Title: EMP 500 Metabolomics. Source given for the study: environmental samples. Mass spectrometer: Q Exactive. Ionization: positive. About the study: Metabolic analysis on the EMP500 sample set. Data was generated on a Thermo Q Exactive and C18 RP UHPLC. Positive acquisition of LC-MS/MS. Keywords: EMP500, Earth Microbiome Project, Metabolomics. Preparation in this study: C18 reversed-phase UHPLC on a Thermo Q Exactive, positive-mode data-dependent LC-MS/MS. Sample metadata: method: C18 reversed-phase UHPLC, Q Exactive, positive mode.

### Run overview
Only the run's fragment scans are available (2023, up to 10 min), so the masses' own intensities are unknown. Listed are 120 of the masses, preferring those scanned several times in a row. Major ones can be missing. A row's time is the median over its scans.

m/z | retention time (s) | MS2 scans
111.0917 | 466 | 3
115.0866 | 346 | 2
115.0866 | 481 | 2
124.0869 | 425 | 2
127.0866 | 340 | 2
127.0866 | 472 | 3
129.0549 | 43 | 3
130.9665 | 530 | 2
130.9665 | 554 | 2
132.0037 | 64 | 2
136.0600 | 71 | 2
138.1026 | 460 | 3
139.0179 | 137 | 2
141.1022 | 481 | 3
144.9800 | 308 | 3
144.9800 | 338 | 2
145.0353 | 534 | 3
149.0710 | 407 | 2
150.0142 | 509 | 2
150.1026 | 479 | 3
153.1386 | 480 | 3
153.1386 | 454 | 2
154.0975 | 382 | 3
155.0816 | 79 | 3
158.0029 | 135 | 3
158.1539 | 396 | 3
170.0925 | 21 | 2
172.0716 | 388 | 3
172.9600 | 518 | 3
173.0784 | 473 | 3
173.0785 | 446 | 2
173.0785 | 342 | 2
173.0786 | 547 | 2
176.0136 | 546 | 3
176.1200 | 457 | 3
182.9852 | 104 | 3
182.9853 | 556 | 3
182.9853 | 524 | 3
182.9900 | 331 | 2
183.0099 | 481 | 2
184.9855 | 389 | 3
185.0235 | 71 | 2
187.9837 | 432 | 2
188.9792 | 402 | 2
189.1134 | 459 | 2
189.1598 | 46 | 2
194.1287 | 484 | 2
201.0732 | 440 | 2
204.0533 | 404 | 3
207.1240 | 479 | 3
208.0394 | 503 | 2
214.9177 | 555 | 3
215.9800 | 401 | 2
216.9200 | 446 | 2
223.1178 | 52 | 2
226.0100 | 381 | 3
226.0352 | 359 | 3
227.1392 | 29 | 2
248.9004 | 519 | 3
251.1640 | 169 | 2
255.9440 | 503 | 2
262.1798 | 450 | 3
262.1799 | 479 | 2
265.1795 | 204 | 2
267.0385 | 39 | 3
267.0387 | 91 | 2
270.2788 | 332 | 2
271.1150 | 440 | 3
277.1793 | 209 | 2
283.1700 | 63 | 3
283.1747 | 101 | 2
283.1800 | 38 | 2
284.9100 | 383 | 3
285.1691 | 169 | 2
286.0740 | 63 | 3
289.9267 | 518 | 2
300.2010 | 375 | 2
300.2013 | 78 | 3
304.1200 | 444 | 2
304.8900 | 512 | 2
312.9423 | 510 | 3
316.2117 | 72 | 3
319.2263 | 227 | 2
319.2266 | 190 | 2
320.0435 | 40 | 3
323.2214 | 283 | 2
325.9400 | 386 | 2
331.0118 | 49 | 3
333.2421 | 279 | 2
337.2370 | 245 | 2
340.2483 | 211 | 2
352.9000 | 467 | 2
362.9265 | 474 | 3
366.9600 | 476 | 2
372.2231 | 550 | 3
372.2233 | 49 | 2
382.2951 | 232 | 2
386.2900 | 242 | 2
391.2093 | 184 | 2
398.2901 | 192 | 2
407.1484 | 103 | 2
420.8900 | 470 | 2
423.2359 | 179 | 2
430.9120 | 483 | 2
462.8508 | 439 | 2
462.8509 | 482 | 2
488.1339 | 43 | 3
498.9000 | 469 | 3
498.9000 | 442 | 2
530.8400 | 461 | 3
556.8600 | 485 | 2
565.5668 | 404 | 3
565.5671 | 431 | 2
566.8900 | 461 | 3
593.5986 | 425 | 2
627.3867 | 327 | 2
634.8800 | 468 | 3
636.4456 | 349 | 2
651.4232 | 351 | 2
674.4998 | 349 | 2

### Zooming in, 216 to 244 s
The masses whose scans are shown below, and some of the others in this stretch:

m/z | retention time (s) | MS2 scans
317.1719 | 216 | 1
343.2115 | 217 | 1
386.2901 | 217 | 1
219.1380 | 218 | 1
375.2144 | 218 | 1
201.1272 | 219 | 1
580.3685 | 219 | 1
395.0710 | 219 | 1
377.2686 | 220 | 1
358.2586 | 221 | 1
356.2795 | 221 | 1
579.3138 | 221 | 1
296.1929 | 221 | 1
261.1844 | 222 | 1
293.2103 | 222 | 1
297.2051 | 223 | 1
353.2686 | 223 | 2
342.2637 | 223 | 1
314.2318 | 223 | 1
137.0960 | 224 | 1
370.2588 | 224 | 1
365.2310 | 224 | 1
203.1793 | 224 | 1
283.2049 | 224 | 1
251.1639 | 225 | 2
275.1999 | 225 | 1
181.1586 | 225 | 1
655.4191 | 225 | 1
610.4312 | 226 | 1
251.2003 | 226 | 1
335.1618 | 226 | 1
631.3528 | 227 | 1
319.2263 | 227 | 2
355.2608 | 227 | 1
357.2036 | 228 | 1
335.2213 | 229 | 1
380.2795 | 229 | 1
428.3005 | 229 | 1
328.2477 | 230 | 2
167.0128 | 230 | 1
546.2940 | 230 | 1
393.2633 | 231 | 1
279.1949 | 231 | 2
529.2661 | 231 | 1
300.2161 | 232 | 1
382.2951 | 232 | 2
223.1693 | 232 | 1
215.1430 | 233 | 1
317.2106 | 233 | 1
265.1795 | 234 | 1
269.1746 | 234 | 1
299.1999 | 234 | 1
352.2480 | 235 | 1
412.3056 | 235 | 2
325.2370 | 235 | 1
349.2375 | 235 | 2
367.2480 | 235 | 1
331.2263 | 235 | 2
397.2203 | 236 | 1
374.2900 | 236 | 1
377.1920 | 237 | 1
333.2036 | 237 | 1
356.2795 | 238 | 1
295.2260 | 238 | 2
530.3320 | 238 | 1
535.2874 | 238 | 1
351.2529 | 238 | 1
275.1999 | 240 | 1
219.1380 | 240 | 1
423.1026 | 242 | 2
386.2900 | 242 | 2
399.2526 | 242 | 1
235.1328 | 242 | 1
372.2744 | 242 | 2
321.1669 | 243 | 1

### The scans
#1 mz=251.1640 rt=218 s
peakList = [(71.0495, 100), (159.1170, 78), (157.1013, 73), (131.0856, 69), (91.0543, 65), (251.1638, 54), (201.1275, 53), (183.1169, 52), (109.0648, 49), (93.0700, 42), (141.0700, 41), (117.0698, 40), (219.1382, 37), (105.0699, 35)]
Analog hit: 10,12-dihydroxy-9-methyl-4,13-dimethylene-6-oxatricyclo[7.4.0.0<3,7>]tridecan- 5-one | C=C1C(=O)OC2CC3(C)C(O)CC(O)C(=C)C3CC12 | [M+H-H2O]+ | delta +4.0313 | +H4. Ion formula C15H23O3+. Treat the relationship as a lead only.
Fragment ions: 71.0495 = C4H7O+ (loss of C11H16O2); 91.0543 = C7H7+ (loss of C8H16O3); 93.0700 = C7H9+ (loss of C8H14O3); 105.0699 = C8H9+ (loss of C7H14O3); 109.0648 = C7H9O+ (loss of C8H14O2); 117.0698 = C9H9+ (loss of C6H14O3); 131.0856 = C10H11+ (loss of C5H12O3); 157.1013 = C12H13+; 159.1170 = C12H15+ (loss of C3H8O3); 183.1169 = C14H15+; 201.1275 = C14H17O+; 251.1638 = C15H23O3+ precursor

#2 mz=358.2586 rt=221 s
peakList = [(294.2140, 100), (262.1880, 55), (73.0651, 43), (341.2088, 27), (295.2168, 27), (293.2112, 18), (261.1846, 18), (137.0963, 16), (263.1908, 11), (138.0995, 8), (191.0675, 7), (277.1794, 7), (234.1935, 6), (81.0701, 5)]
Best ion formula, uncertain: C19H36NO5+. Much of the strong signal is not assigned to this ion.

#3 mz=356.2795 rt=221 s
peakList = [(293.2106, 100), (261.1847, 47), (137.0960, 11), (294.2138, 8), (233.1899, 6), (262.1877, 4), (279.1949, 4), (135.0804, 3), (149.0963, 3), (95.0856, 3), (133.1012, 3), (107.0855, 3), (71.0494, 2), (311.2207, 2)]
Likely formula C20H34O4 ([M+NH4]+, ion C20H38NO4+). Confidence 0.94.
Fragment ions: 137.0960 = C9H13O+; 261.1847 = C17H25O2+; 279.1949 = C17H27O3+; 293.2106 = C18H29O3+

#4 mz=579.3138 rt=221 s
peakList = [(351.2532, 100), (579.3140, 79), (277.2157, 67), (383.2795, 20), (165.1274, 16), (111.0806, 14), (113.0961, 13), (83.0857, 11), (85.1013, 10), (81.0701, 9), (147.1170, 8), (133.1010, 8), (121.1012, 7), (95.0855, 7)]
Best ion formula, uncertain: C29H48NaO10+. This ion alone may not settle the call. Confidence 0.60.
Fragment ions: 81.0701 = C6H9+; 83.0857 = C6H11+; 85.1013 = C6H13+; 95.0855 = C7H11+; 111.0806 = C7H11O+; 113.0961 = C7H13O+; 121.1012 = C9H13+; 133.1010 = C10H13+; 147.1170 = C11H15+; 165.1274 = C11H17O+; 351.2532 = C21H35O4+; 579.3140 = C29H48NaO10+ precursor

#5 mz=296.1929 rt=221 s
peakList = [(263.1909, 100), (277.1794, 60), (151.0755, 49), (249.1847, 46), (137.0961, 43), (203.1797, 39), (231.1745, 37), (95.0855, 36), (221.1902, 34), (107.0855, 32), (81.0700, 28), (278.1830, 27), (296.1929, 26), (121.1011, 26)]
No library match. No formula scored well. Low-mass fragments fit 95.0855 C7H11+, 81.0700 C6H9+.

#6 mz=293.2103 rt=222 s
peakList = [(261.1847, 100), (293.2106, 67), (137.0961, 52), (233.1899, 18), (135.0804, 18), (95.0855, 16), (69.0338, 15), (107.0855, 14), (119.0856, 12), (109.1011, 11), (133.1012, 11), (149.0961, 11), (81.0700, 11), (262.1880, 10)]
Composition C18H29O3+; not identified further. Confidence 1.00.
Fragment ions: 69.0338 = C4H5O+; 81.0700 = C6H9+; 95.0855 = C7H11+ (loss of C11H18O3); 107.0855 = C8H11+ (loss of C10H18O3); 109.1011 = C8H13+ (loss of C10H16O3); 119.0856 = C9H11+ (loss of C9H18O3); 133.1012 = C10H13+ (loss of C8H16O3); 135.0804 = C9H11O+ (loss of C9H18O2); 137.0961 = C9H13O+ (loss of C9H16O2); 149.0961 = C10H13O+ (loss of C8H16O2); 233.1899 = C16H25O+ (loss of C2H4O2); 261.1847 = C17H25O2+ (loss of CH4O); 293.2106 = C18H29O3+ precursor

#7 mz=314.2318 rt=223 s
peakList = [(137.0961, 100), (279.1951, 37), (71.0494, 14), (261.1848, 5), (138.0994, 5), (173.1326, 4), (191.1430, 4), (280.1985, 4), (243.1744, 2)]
Likely formula C17H28O4 ([M+NH4]+, ion C17H32NO4+). Confidence 0.97.
Fragment ions: 71.0494 = C4H7O+; 137.0961 = C9H13O+ (loss of C8H19NO3); 261.1848 = C17H25O2+ (loss of 2 H2O + NH3); 279.1951 = C17H27O3+ (loss of H2O + NH3)

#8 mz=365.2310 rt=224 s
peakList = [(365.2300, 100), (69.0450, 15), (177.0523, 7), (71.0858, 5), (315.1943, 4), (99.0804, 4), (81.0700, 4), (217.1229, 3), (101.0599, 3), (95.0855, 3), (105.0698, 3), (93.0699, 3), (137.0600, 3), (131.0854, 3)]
Composition C21H33O5+; not identified further. Confidence 0.99.
Fragment ions: 71.0858 = C5H11+; 81.0700 = C6H9+; 93.0699 = C7H9+; 95.0855 = C7H11+; 99.0804 = C6H11O+; 101.0599 = C5H9O2+; 105.0698 = C8H9+; 131.0854 = C10H11+; 137.0600 = C8H9O2+; 217.1229 = C14H17O2+ (loss of C7H16O3); 315.1943 = C20H27O3+; 365.2300 = C21H33O5+ precursor

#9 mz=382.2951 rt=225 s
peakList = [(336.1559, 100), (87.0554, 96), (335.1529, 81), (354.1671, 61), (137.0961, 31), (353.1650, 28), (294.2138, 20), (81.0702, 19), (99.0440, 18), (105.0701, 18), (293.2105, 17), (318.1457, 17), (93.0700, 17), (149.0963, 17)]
Best ion formula, uncertain: C22H40NO4+. Much of the strong signal is not assigned to this ion.

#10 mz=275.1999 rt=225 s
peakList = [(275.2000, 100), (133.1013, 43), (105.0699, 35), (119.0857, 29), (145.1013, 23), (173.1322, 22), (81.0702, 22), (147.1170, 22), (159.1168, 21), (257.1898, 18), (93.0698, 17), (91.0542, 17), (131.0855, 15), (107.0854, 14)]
Composition C18H27O2+; not identified further. Confidence 1.00. Likely class: Fatty Acyls.
Fragment ions: 81.0702 = C6H9+ (loss of C12H18O2); 91.0542 = C7H7+ (loss of C11H20O2); 93.0698 = C7H9+ (loss of C11H18O2); 105.0699 = C8H9+ (loss of C10H18O2); 107.0854 = C8H11+ (loss of C10H16O2); 119.0857 = C9H11+ (loss of C9H16O2); 131.0855 = C10H11+ (loss of C8H16O2); 133.1013 = C10H13+ (loss of C8H14O2); 145.1013 = C11H13+ (loss of C7H14O2); 147.1170 = C11H15+ (loss of C7H12O2); 159.1168 = C12H15+ (loss of C6H12O2); 173.1322 = C13H17+ (loss of C5H10O2); 257.1898 = C18H25O+ (loss of H2O); 275.2000 = C18H27O2+ precursor

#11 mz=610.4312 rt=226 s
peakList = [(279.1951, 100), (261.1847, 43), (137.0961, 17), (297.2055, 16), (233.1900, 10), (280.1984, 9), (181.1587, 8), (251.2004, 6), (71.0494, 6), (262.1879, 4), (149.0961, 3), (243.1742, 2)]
Likely formula C17H28O4 ([2M+NH4]+, ion C34H60NO8+). This ion alone may not settle the call. Confidence 0.92.
Fragment ions: 71.0494 = C4H7O+; 137.0961 = C9H13O+; 181.1587 = C12H21O+; 233.1900 = C16H25O+; 251.2004 = C16H27O2+; 261.1847 = C17H25O2+; 279.1951 = C17H27O3+; 297.2055 = C17H29O4+

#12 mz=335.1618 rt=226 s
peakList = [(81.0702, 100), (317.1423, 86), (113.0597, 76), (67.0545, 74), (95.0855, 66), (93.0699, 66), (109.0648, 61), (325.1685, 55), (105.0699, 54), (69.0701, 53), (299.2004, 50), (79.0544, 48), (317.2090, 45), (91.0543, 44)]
Elutes with scan 7, and together they fit one molecule, C17H28O4, as [M+NH4]+ there and [M+K]+ here. From this scan alone: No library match. No formula scored well. Low-mass fragments fit 105.0699 C8H9+, 95.0855 C7H11+, 93.0699 C7H9+, 91.0543 C7H7+, 81.0702 C6H9+, 79.0544 C6H7+, 69.0701 C5H9+, 67.0545 C5H7+.

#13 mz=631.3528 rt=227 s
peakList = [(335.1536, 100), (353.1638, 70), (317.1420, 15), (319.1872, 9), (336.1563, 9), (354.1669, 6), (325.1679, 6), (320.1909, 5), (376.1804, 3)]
Best ion formula, uncertain: C33H51N4O6S+. Confidence 0.66.
Fragment ions: 319.1872 = C14H27N2O6+; 320.1909 = C15H30NO4S+; 353.1638 = C16H25N4O3S+
Ranked candidates for C33H50N4O6S [M+H]+: Remikiren, CC(C)(C)S(=O)(=O)CC(Cc1ccccc1)C(=O)NC(Cc1cnc[nH]1)C(=O)NC(CC1CCCCC1)C(O)C(O)C1CC1, p=0.49; other, p=0.51

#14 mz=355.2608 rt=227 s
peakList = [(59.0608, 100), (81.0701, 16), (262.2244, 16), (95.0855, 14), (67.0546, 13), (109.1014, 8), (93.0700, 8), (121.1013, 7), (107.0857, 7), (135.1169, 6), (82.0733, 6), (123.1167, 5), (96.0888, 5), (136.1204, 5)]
Composition C24H35O2+; not identified further. A better scan would help confirm this. Much of the strong signal is not assigned to this ion.

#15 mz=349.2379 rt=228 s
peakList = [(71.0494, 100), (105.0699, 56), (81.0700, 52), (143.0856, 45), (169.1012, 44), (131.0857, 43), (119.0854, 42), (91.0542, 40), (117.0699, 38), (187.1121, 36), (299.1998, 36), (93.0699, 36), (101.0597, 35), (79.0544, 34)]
Likely formula C21H32O4 ([M+H]+, ion C21H33O4+). Confidence 0.72.
Fragment ions: 71.0494 = C4H7O+; 79.0544 = C6H7+; 81.0700 = C6H9+; 91.0542 = C7H7+; 93.0699 = C7H9+; 101.0597 = C5H9O2+; 105.0699 = C8H9+; 117.0699 = C9H9+; 119.0854 = C9H11+; 131.0857 = C10H11+; 143.0856 = C11H11+; 169.1012 = C13H13+; 187.1121 = C13H15O+ (loss of C8H18O3); 299.1998 = C20H27O2+

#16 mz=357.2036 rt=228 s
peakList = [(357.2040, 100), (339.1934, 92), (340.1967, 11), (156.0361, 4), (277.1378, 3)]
Likely formula C20H30O4 ([M+Na]+, ion C20H30NaO4+). Confidence 0.74.
Fragment ions: 339.1934 = C20H28NaO3+ (loss of H2O); 357.2040 = C20H30NaO4+ precursor

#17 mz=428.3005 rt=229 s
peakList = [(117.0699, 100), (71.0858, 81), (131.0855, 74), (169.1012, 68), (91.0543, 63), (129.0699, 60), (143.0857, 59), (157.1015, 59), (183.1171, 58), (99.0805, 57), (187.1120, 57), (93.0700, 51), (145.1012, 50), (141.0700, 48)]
Likely formula C23H38O6 ([M+NH4]+, ion C23H42NO6+). Confidence 0.95.
Fragment ions: 71.0858 = C5H11+; 91.0543 = C7H7+; 93.0700 = C7H9+; 99.0805 = C6H11O+; 117.0699 = C9H9+; 129.0699 = C10H9+; 131.0855 = C10H11+; 141.0700 = C11H9+; 143.0857 = C11H11+; 145.1012 = C11H13+; 157.1015 = C12H13+; 169.1012 = C13H13+; 183.1171 = C14H15+; 187.1120 = C13H15O+

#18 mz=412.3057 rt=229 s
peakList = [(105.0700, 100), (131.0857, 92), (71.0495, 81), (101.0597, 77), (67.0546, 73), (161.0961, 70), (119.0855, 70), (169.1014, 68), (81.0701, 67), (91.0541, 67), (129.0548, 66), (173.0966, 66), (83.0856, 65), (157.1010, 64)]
Best ion formula, uncertain: C23H42NO5+. Confidence 0.86.
Fragment ions: 67.0546 = C5H7+; 71.0495 = C4H7O+; 81.0701 = C6H9+; 83.0856 = C6H11+; 91.0541 = C7H7+; 101.0597 = C5H9O2+; 105.0700 = C8H9+; 119.0855 = C9H11+; 129.0548 = C6H9O3+; 131.0857 = C10H11+; 157.1010 = C12H13+; 161.0961 = C11H13O+; 169.1014 = C13H13+; 173.0966 = C12H13O+
Ranked candidates for C23H38O5 [M+NH4]+: Gemeprost, CCCCC(C)(C)C(O)C=CC1C(O)CC(=O)C1CCCCC=CC(=O)OC, p=0.10; other, p=0.90

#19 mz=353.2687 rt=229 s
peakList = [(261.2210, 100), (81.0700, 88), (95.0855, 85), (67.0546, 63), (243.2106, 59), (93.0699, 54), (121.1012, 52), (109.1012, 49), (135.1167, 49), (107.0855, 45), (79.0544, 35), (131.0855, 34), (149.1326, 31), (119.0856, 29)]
Composition C21H37O4+; not identified further. Confidence 1.00. Likely class: Fatty Acyls.
Fragment ions: 67.0546 = C5H7+; 79.0544 = C6H7+; 81.0700 = C6H9+; 93.0699 = C7H9+; 95.0855 = C7H11+; 107.0855 = C8H11+; 109.1012 = C8H13+; 119.0856 = C9H11+; 121.1012 = C9H13+; 131.0855 = C10H11+; 135.1167 = C10H15+; 149.1326 = C11H17+; 243.2106 = C18H27+; 261.2210 = C18H29O+ (loss of C3H8O3)

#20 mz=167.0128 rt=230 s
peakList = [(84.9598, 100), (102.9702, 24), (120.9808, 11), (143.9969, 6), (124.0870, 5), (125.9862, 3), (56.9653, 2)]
Likely inorganic or metal-containing ion. Confidence 0.80.

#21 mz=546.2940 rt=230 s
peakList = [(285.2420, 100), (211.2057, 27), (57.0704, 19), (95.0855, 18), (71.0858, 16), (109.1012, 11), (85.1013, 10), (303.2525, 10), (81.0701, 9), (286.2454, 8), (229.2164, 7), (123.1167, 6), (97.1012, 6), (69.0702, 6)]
A weak lead: SQMG 14:0, C23H44O11S, [M+NH4]+. Confidence 0.65.
Fragment ions: 57.0704 = C4H9+; 69.0702 = C5H9+; 71.0858 = C5H11+; 81.0701 = C6H9+; 85.1013 = C6H13+; 95.0855 = C7H11+; 97.1012 = C7H13+; 109.1012 = C8H13+; 123.1167 = C9H15+; 211.2057 = C14H27O+; 229.2164 = C14H29O2+; 285.2420 = C17H33O3+; 303.2525 = C17H35O4+

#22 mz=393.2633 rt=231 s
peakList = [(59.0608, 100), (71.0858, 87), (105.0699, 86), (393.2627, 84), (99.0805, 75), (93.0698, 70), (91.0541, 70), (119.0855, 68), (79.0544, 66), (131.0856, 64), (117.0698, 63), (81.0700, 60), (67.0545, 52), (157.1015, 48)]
Composition C23H37O5+; not identified further. Confidence 0.99.
Fragment ions: 67.0545 = C5H7+; 71.0858 = C5H11+; 79.0544 = C6H7+; 81.0700 = C6H9+; 91.0541 = C7H7+; 93.0698 = C7H9+; 99.0805 = C6H11O+; 105.0699 = C8H9+; 117.0698 = C9H9+; 119.0855 = C9H11+; 131.0856 = C10H11+; 157.1015 = C12H13+; 393.2627 = C23H37O5+ precursor

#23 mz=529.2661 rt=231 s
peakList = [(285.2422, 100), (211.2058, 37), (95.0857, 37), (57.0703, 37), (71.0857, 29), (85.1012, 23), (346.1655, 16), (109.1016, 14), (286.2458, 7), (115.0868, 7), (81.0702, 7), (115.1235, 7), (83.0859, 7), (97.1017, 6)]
Elutes with scan 21, and the two masses fit one molecule, C23H44O11S, as [M+NH4]+ there and [M+H]+ here. A weak lead: SQMG 14:0, C23H44O11S, [M+H]+. Confidence 0.56.
Fragment ions: 57.0703 = C4H9+; 71.0857 = C5H11+; 81.0702 = C6H9+; 83.0859 = C6H11+; 85.1012 = C6H13+; 95.0857 = C7H11+; 97.1017 = C7H13+; 109.1016 = C8H13+; 211.2058 = C14H27O+; 285.2422 = C17H33O3+

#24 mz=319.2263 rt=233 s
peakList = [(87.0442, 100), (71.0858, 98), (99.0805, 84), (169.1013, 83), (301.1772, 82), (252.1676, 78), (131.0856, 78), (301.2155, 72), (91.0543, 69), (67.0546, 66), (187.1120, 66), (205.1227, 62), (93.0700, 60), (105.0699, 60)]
Composition C20H31O3+; not identified further. Confidence 1.00.
Fragment ions: 67.0546 = C5H7+; 71.0858 = C5H11+; 87.0442 = C4H7O2+; 91.0543 = C7H7+; 93.0700 = C7H9+; 99.0805 = C6H11O+; 105.0699 = C8H9+; 131.0856 = C10H11+ (loss of C10H20O3); 169.1013 = C13H13+; 187.1120 = C13H15O+ (loss of C7H16O2); 205.1227 = C13H17O2+ (loss of C7H14O); 301.2155 = C20H29O2+ (loss of H2O)

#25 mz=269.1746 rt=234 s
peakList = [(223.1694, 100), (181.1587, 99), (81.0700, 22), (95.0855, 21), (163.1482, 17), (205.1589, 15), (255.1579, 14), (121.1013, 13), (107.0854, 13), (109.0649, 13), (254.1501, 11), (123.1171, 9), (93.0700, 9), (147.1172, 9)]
Likely formula C15H24O4 ([M+H]+, ion C15H25O4+). Confidence 0.84.
Fragment ions: 81.0700 = C6H9+ (loss of C9H16O4); 93.0700 = C7H9+ (loss of C8H16O4); 95.0855 = C7H11+ (loss of C8H14O4); 107.0854 = C8H11+ (loss of C7H14O4); 109.0649 = C7H9O+ (loss of C8H16O3); 121.1013 = C9H13+ (loss of C6H12O4); 123.1171 = C9H15+ (loss of C6H10O4); 147.1172 = C11H15+ (loss of C4H10O4); 163.1482 = C12H19+ (loss of C3H6O4); 181.1587 = C12H21O+ (loss of C3H4O3); 205.1589 = C14H21O+ (loss of CH2O2 + H2O); 223.1694 = C14H23O2+ (loss of CH2O2); 254.1501 = C14H22O4+•; 255.1579 = C14H23O4+ (loss of CH2)

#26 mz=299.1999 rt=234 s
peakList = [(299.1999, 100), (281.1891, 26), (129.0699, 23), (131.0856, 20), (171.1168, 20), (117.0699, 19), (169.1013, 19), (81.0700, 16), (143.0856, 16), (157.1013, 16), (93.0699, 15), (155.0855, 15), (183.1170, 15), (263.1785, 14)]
Composition C20H27O2+; not identified further. Confidence 1.00.
Fragment ions: 81.0700 = C6H9+; 93.0699 = C7H9+; 117.0699 = C9H9+ (loss of C11H18O2); 129.0699 = C10H9+ (loss of C10H18O2); 131.0856 = C10H11+ (loss of C10H16O2); 143.0856 = C11H11+ (loss of C9H16O2); 155.0855 = C12H11+ (loss of C8H16O2); 157.1013 = C12H13+ (loss of C8H14O2); 169.1013 = C13H13+ (loss of C7H14O2); 171.1168 = C13H15+ (loss of C7H12O2); 183.1170 = C14H15+ (loss of C6H12O2); 263.1785 = C20H23+ (loss of 2 H2O); 281.1891 = C20H25O+ (loss of H2O); 299.1999 = C20H27O2+ precursor

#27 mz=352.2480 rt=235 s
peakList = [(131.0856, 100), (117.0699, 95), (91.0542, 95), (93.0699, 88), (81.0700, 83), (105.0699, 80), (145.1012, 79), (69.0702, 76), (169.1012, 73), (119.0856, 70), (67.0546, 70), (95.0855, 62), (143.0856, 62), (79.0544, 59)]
Likely formula C20H30O4 ([M+NH4]+, ion C20H34NO4+). Confidence 0.95.
Fragment ions: 67.0546 = C5H7+; 69.0702 = C5H9+; 79.0544 = C6H7+; 81.0700 = C6H9+; 91.0542 = C7H7+; 93.0699 = C7H9+; 95.0855 = C7H11+; 105.0699 = C8H9+; 117.0699 = C9H9+; 119.0856 = C9H11+; 131.0856 = C10H11+; 143.0856 = C11H11+; 145.1012 = C11H13+; 169.1012 = C13H13+

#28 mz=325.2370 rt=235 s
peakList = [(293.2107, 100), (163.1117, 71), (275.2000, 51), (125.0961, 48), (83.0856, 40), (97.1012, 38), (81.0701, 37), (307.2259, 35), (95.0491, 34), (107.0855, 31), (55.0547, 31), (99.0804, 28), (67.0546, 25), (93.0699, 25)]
Composition C19H33O4+; not identified further. Confidence 1.00.
Fragment ions: 55.0547 = C4H7+; 67.0546 = C5H7+; 81.0701 = C6H9+; 83.0856 = C6H11+; 93.0699 = C7H9+; 95.0491 = C6H7O+; 97.1012 = C7H13+; 99.0804 = C6H11O+; 107.0855 = C8H11+; 125.0961 = C8H13O+; 163.1117 = C11H15O+ (loss of C8H18O3); 275.2000 = C18H27O2+; 293.2107 = C18H29O3+ (loss of CH4O); 307.2259 = C19H31O3+ (loss of H2O)

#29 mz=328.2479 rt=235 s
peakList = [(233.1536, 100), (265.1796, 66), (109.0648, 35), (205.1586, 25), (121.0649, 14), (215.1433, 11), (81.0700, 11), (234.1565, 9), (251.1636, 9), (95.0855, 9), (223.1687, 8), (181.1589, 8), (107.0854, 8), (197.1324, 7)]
Likely formula C18H30O4 ([M+NH4]+, ion C18H34NO4+). Confidence 0.92.
Fragment ions: 81.0700 = C6H9+; 95.0855 = C7H11+; 107.0854 = C8H11+; 109.0648 = C7H9O+; 121.0649 = C8H9O+; 181.1589 = C12H21O+ (loss of C6H13NO3); 197.1324 = C15H17+; 215.1433 = C15H19O+; 223.1687 = C14H23O2+ (loss of C4H11NO2); 233.1536 = C15H21O2+; 251.1636 = C15H23O3+; 265.1796 = C16H25O3+

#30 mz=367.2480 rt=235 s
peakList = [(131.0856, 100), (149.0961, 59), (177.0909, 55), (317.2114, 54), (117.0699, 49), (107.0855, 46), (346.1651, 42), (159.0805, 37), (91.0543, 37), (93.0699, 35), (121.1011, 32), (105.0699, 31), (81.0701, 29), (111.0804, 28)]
Likely formula C21H34O5 ([M+H]+, ion C21H35O5+). Confidence 0.84.
Fragment ions: 81.0701 = C6H9+; 91.0543 = C7H7+; 93.0699 = C7H9+; 105.0699 = C8H9+; 107.0855 = C8H11+; 111.0804 = C7H11O+; 117.0699 = C9H9+; 121.1011 = C9H13+; 131.0856 = C10H11+; 149.0961 = C10H13O+; 159.0805 = C11H11O+; 177.0909 = C11H13O2+ (loss of C10H22O3); 317.2114 = C20H29O3+

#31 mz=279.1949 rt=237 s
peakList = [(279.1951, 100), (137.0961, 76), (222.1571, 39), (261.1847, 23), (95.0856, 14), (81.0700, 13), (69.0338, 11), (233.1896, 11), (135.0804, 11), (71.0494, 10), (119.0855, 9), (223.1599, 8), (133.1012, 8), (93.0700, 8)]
Composition C17H27O3+; not identified further. Confidence 0.99.
Fragment ions: 69.0338 = C4H5O+; 71.0494 = C4H7O+; 81.0700 = C6H9+ (loss of C11H18O3); 93.0700 = C7H9+ (loss of C10H18O3); 95.0856 = C7H11+ (loss of C10H16O3); 119.0855 = C9H11+ (loss of C8H16O3); 133.1012 = C10H13+ (loss of C7H14O3); 135.0804 = C9H11O+ (loss of C8H16O2); 137.0961 = C9H13O+ (loss of C8H14O2); 233.1896 = C16H25O+ (loss of CH2O2); 261.1847 = C17H25O2+ (loss of H2O); 279.1951 = C17H27O3+ precursor

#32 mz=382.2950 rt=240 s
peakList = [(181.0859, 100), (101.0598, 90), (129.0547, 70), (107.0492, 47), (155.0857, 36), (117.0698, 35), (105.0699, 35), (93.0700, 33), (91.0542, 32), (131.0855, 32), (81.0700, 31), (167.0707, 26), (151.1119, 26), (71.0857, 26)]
Composition C22H40NO4+; not identified further. Confidence 0.94.
Fragment ions: 71.0857 = C5H11+; 81.0700 = C6H9+; 91.0542 = C7H7+; 93.0700 = C7H9+; 101.0598 = C5H9O2+; 105.0699 = C8H9+; 107.0492 = C7H7O+; 117.0698 = C9H9+; 129.0547 = C6H9O3+; 131.0855 = C10H11+; 151.1119 = C10H15O+; 155.0857 = C12H11+; 167.0707 = C9H11O3+; 181.0859 = C10H13O3+

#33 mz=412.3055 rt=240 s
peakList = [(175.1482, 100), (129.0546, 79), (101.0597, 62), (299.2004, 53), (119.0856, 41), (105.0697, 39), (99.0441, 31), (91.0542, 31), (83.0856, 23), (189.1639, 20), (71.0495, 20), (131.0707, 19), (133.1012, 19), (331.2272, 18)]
Likely formula C23H38O5 ([M+NH4]+, ion C23H42NO5+). Confidence 0.93.
Fragment ions: 71.0495 = C4H7O+; 83.0856 = C6H11+; 91.0542 = C7H7+; 99.0441 = C5H7O2+; 101.0597 = C5H9O2+; 105.0697 = C8H9+; 119.0856 = C9H11+; 129.0546 = C6H9O3+; 131.0707 = C6H11O3+; 133.1012 = C10H13+; 175.1482 = C13H19+; 189.1639 = C14H21+; 299.2004 = C20H27O2+; 331.2272 = C21H31O3+

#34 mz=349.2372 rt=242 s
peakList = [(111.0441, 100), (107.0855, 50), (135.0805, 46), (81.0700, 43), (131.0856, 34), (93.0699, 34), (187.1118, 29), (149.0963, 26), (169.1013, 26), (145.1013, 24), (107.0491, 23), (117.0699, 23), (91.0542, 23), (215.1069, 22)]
Likely formula C21H32O4 ([M+H]+, ion C21H33O4+). Confidence 0.72.
Fragment ions: 81.0700 = C6H9+; 91.0542 = C7H7+; 93.0699 = C7H9+; 107.0491 = C7H7O+; 107.0855 = C8H11+; 111.0441 = C6H7O2+; 117.0699 = C9H9+; 131.0856 = C10H11+; 135.0805 = C9H11O+; 145.1013 = C11H13+; 149.0963 = C10H13O+; 169.1013 = C13H13+; 187.1118 = C13H15O+ (loss of C8H18O3)

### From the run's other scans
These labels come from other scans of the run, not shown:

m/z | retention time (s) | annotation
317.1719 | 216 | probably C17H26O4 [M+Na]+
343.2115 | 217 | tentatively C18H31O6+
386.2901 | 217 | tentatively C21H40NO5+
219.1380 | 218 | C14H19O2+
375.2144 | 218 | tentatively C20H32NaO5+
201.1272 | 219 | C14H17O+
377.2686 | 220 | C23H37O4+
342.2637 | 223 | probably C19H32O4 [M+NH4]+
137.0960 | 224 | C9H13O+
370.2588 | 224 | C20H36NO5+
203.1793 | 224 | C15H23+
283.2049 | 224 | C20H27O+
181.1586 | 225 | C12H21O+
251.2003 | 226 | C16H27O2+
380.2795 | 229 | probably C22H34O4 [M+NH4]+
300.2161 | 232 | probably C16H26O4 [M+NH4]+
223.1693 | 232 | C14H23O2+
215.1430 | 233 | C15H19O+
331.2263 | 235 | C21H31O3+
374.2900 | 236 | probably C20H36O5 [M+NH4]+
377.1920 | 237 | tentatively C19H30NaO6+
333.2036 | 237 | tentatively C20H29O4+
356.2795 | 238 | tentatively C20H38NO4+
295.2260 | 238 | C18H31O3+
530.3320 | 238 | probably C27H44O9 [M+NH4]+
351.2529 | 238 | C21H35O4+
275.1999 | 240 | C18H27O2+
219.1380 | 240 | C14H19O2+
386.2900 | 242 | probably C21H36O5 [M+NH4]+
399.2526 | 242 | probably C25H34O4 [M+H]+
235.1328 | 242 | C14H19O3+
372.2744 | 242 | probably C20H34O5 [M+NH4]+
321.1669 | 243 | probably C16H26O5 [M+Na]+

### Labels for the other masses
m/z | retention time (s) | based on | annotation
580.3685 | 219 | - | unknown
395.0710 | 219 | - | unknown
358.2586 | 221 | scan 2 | tentatively C19H36NO5+ (the spectrum may be mixed)
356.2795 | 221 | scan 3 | probably C20H34O4 [M+NH4]+
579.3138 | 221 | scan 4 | tentatively C29H48NaO10+
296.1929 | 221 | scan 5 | unknown
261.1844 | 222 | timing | probably [M+H-2H2O]+ of the molecule that gives 610.4312 (C17H28O4)
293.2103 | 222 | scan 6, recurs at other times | C18H29O3+ (perhaps background, or a peak's tail)
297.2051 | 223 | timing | probably [M+H]+ of the molecule that gives 314.2318 (C17H28O4)
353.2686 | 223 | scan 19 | C21H37O4+
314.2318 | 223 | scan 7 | probably C17H28O4 [M+NH4]+
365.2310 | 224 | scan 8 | C21H33O5+
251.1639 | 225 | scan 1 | C15H23O3+
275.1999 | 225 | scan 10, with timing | probably [M+H-2H2O]+ of the molecule that gives 328.2477 (C18H30O4)
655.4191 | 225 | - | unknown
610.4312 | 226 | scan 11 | probably C17H28O4 [2M+NH4]+
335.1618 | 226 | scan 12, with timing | probably [M+K]+ of the molecule that gives 314.2318 (C17H28O4)
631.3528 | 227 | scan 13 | tentatively C33H51N4O6S+
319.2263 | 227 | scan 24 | C20H31O3+
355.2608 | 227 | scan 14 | probably C24H35O2+ (the spectrum may be mixed)
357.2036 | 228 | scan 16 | probably C20H30O4 [M+Na]+
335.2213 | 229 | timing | probably [M+H]+ of the molecule that gives 357.2036 (C20H30O4)
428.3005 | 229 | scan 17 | probably C23H38O6 [M+NH4]+
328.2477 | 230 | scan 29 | probably C18H30O4 [M+NH4]+
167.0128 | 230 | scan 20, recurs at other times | probably an inorganic or metal-containing ion (perhaps background, or a peak's tail)
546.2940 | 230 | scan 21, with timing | probably [M+NH4]+ of the molecule that gives 529.2661 (tentatively SQMG 14:0)
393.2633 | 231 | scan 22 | C23H37O5+
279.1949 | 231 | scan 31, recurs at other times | C17H27O3+ (perhaps background, or a peak's tail)
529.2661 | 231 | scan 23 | tentatively SQMG 14:0, C23H44O11S [M+H]+
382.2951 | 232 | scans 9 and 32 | tentatively C22H40NO4+ (the spectrum may be mixed)
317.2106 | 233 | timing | probably [M+H-H2O]+ of the molecule that gives 352.2480 (C20H30O4)
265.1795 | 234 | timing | probably [M+H-H2O]+ of the molecule that gives 300.2161 (C16H26O4)
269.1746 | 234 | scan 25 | probably C15H24O4 [M+H]+
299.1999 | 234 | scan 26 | C20H27O2+
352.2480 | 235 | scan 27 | probably C20H30O4 [M+NH4]+
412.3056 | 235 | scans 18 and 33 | probably C23H38O5 [M+NH4]+
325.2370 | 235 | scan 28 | C19H33O4+
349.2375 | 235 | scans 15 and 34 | probably C21H32O4 [M+H]+
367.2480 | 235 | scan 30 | probably C21H34O5 [M+H]+
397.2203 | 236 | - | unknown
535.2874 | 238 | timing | probably [M+Na]+ of the molecule that gives 530.3320 (C27H44O9)
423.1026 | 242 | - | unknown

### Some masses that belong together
- At 223 s, 3 masses probably come from one molecule, C17H28O4: 314.2318 [M+NH4]+, 297.2051 [M+H]+ and 335.1618 [M+K]+.
- At 226 s, 2 masses probably come from one molecule, C17H28O4: 610.4312 [2M+NH4]+ and 261.1844 [M+H-2H2O]+.
- At 228 s, 2 masses probably come from one molecule, C20H30O4: 357.2036 [M+Na]+ and 335.2213 [M+H]+.
- At 230 s, 2 masses probably come from one molecule, C18H30O4: 328.2477 [M+NH4]+ and 275.1999 [M+H-2H2O]+.
- At 231 s, 2 masses probably come from one molecule, tentatively SQMG 14:0 (C23H44O11S): 529.2661 [M+H]+ and 546.2940 [M+NH4]+.
- At 232 s, 2 masses probably come from one molecule, C16H26O4: 300.2161 [M+NH4]+ and 265.1795 [M+H-H2O]+.
- At 235 s, 2 masses probably come from one molecule, C20H30O4: 352.2480 [M+NH4]+ and 317.2106 [M+H-H2O]+.
- At 238 s, 2 masses probably come from one molecule, C27H44O9: 530.3320 [M+NH4]+ and 535.2874 [M+Na]+.